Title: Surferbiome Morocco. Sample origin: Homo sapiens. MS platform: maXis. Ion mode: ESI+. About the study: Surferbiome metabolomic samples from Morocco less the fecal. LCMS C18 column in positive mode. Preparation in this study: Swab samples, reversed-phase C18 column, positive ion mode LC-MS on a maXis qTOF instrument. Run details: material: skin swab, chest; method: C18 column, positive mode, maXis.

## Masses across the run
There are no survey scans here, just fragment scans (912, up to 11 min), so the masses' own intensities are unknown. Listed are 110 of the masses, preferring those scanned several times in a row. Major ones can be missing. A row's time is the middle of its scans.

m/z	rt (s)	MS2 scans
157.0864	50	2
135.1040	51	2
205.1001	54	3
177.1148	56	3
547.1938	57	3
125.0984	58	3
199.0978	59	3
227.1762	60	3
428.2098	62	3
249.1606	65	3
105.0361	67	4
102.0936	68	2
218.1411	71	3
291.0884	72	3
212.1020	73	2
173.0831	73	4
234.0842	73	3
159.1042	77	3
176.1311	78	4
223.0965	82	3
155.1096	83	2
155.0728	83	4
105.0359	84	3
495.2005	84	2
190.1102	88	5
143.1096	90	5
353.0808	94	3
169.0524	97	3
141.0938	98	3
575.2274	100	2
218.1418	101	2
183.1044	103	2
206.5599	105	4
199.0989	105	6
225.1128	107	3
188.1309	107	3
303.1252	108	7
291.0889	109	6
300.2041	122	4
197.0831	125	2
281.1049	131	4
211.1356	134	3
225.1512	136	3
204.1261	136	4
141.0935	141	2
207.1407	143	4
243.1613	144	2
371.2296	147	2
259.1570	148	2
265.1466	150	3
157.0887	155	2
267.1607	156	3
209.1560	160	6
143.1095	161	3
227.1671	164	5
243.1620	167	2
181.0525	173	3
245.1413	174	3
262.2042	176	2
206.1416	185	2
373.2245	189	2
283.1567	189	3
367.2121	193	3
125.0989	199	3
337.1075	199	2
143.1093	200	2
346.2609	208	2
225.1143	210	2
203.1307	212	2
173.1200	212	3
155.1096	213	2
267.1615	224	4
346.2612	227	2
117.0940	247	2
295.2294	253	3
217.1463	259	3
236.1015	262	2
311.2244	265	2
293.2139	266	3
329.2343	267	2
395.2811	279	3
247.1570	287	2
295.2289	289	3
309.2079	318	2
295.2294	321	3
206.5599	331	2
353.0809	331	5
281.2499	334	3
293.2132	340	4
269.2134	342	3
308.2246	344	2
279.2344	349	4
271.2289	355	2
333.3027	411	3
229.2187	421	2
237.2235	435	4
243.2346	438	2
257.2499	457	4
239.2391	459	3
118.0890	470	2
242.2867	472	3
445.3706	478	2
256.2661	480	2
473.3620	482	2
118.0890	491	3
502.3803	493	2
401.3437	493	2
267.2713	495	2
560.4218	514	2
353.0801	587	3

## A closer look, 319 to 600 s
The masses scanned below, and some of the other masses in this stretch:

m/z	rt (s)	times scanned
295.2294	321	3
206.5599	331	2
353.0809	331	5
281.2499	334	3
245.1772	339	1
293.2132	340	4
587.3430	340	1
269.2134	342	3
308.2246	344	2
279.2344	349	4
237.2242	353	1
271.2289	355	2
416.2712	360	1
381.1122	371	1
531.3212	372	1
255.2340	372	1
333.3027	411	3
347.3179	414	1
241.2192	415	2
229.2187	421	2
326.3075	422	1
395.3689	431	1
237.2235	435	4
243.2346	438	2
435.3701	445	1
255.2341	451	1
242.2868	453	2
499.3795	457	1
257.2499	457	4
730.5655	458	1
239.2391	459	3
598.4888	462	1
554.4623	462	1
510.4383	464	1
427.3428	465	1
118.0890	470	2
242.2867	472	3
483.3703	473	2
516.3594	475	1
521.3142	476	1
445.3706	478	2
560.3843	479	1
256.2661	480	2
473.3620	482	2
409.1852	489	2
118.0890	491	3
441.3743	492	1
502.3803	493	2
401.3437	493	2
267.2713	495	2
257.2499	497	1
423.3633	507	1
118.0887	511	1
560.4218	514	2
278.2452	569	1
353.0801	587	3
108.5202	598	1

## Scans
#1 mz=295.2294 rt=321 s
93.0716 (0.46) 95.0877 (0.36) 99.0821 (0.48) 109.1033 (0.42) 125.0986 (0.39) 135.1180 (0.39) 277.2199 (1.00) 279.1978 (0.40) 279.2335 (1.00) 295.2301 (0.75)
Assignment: Composition C18H31O3+; not identified further. Estimated probability 0.99.
Annotated peaks:
  295.2301 C18H31O3+ (precursor)
  279.1978 C17H27O3+
  277.2199 C18H29O2+
  135.1180 C10H15+
  125.0986 C8H13O+
  109.1033 C8H13+
  99.0821 C6H11O+
  95.0877 C7H11+
  93.0716 C7H9+

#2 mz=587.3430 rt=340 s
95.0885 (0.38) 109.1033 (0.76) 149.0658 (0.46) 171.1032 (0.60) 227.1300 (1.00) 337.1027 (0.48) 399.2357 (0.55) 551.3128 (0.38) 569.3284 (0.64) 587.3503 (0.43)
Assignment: Fragments with one fitting formula: 109.1033 C8H13+.

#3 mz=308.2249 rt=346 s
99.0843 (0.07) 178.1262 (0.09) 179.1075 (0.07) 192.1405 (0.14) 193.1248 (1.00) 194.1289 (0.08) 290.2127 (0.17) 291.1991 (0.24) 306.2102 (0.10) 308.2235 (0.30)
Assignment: Composition C18H30NO3+; not identified further. Estimated probability 0.98.
Annotated peaks:
  308.2235 C18H30NO3+ (precursor)
  291.1991 C18H27O3+
  290.2127 C18H28NO2+
  193.1248 C12H17O2+
  192.1405 C12H18NO+
  179.1075 C11H15O2+

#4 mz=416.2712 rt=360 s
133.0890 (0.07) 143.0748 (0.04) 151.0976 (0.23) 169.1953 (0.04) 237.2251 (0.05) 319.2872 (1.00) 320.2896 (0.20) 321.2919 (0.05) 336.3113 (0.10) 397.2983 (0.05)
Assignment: Tentatively 2-[2-(2-dodecoxyethoxy)ethoxy]ethyl hydrogen sulfate, CCCCCCCCCCCCOCCOCCOCCOS(=O)(=O)O or a related isomer (C18H38O7S, [M+NH4]+). Estimated probability 0.60.
Annotated peaks:
  319.2872 C18H39O4+
  237.2251 C16H29O+
  169.1953 C12H25+
  151.0976 C6H15O4+

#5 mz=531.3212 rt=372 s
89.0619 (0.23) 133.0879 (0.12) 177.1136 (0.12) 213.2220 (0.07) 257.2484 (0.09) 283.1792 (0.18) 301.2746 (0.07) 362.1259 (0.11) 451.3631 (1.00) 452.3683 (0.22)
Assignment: Fragments with one fitting formula: 89.0619 C4H9O2+.

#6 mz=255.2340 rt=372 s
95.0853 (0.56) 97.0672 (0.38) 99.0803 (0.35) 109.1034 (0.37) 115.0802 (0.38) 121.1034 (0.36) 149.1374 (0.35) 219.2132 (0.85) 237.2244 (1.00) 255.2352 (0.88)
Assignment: Composition C16H31O2+; not identified further. Estimated probability 1.00.
Annotated peaks:
  255.2352 C16H31O2+ (precursor)
  237.2244 C16H29O+
  219.2132 C16H27+
  121.1034 C9H13+
  109.1034 C8H13+
  99.0803 C6H11O+
  97.0672 C6H9O+
  95.0853 C7H11+

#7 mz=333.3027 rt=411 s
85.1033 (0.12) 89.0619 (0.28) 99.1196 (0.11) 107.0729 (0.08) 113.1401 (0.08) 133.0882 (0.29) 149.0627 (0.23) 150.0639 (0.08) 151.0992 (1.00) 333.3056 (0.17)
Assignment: Composition C19H41O4+; not identified further. Estimated probability 1.00.
Annotated peaks:
  333.3056 C19H41O4+ (precursor)
  151.0992 C6H15O4+
  107.0729 C4H11O3+
  85.1033 C6H13+

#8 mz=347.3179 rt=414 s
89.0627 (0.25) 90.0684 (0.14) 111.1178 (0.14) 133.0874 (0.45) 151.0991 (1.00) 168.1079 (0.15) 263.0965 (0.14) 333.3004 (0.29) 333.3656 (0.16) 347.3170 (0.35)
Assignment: Ion C20H43O4+, likely [M+H]+ of C20H42O4; structure open.

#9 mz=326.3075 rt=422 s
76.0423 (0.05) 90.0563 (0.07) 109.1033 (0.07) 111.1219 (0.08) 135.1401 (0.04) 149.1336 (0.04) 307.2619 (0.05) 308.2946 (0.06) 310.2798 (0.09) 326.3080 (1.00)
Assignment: Composition C20H40NO2+; not identified further.

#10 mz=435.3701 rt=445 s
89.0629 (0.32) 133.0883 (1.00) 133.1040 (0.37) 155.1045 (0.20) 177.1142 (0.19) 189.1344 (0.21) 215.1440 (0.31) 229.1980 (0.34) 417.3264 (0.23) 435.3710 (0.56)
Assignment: Tentative composition C24H51O6+. Another ion of the same compound would help confirm this.

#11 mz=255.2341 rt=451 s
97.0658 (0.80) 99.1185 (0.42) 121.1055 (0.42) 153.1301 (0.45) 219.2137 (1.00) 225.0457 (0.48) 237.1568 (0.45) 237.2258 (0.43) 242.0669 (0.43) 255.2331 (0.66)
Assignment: Composition C16H31O2+; not identified further.

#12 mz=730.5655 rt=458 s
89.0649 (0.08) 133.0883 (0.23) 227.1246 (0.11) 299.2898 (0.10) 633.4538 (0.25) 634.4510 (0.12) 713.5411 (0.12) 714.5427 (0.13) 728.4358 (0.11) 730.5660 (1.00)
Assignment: Mass differences fit NH3 to 713.5411.

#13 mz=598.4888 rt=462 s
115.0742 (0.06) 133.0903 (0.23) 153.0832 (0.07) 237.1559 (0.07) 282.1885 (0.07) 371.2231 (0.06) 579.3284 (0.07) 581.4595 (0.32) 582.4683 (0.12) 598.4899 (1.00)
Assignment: Mass differences fit NH3 to 581.4595.

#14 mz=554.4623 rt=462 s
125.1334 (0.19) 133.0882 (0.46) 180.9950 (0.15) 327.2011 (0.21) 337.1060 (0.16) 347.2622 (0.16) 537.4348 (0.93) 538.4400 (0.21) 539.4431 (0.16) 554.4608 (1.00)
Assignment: Mass differences fit NH3 to 537.4348. Fragments with one fitting formula: 125.1334 C9H17+.

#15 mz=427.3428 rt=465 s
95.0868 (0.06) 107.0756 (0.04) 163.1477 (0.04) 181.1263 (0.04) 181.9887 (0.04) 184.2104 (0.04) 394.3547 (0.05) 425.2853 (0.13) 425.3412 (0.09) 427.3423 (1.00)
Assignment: Composition C23H48NaO5+; not identified further. Another ion of the same compound would help confirm this.

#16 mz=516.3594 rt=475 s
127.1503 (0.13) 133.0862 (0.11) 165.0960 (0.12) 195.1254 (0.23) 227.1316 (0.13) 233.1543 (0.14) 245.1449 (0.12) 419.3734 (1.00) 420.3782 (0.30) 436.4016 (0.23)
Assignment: Mass differences fit SO3 to 436.4016. Fragments with one fitting formula: 127.1503 C9H19+.

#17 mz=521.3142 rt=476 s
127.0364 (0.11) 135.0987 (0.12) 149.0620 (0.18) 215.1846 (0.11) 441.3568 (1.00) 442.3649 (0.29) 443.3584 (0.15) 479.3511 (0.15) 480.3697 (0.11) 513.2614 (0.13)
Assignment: Mass differences fit SO3 to 441.3568.

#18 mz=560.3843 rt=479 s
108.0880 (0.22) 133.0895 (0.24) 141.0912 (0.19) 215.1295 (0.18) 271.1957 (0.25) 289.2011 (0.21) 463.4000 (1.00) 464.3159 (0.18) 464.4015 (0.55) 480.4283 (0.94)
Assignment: Tentative composition C29H54NO9+. The call may need more than this one scan.

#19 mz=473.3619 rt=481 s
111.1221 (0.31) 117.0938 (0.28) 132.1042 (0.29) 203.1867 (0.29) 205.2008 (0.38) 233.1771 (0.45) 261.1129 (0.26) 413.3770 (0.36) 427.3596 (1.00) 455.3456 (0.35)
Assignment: Tentative composition C30H49O4+. A better scan would help confirm this.

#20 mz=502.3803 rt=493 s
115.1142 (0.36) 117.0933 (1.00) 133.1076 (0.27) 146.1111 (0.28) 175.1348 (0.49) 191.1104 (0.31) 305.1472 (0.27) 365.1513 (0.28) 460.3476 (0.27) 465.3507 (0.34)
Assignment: Fragments with one fitting formula: 115.1142 C7H15O+.

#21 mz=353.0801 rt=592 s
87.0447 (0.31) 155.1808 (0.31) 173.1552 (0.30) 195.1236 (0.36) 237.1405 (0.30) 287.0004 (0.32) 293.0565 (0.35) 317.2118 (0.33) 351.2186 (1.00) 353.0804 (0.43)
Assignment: Mass differences fit C2H4O2 to 293.0565. Fragments with one fitting formula: 87.0447 C4H7O2+.

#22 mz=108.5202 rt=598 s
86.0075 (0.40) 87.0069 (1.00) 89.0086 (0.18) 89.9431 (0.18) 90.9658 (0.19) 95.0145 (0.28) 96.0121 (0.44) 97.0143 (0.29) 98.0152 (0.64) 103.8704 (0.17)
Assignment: Unknown.

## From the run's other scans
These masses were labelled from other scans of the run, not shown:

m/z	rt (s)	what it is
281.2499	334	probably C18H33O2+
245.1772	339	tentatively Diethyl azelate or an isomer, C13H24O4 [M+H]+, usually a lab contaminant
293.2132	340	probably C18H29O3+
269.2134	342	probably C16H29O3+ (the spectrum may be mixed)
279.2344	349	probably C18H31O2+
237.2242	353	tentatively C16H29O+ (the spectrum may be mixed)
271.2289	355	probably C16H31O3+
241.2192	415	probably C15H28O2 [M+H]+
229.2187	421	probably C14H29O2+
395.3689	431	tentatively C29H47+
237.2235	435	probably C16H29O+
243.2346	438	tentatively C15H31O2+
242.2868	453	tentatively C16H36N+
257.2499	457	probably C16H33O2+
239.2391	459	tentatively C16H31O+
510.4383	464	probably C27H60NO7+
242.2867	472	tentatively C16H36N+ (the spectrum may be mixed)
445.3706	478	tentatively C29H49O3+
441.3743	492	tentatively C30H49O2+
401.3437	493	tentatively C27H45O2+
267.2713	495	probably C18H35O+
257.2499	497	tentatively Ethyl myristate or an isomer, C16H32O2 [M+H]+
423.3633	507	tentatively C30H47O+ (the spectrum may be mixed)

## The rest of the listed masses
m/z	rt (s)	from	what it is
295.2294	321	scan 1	C18H31O3+
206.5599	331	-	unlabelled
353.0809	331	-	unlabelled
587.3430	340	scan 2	unlabelled
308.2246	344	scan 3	C18H30NO3+
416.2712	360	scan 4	tentatively 2-[2-(2-dodecoxyethoxy)ethoxy]ethyl hydrogen sulfate or an isomer, C18H38O7S [M+NH4]+, usually a lab contaminant
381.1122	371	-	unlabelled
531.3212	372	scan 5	unlabelled
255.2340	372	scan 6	C16H31O2+
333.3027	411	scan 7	C19H41O4+
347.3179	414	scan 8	probably C20H42O4 [M+H]+
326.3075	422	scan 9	probably C20H40NO2+
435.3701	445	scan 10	tentatively C24H51O6+
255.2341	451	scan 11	probably C16H31O2+
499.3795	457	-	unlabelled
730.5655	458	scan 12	unlabelled
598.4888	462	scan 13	unlabelled
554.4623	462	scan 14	unlabelled
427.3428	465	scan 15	probably C23H48NaO5+
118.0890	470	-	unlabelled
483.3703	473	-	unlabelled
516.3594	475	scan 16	unlabelled
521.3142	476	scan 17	unlabelled
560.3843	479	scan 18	tentatively C29H54NO9+
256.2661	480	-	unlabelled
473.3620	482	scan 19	tentatively C30H49O4+
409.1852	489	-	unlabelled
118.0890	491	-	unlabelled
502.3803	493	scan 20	unlabelled
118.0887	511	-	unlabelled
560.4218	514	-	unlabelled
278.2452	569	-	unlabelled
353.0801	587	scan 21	unlabelled
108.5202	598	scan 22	unlabelled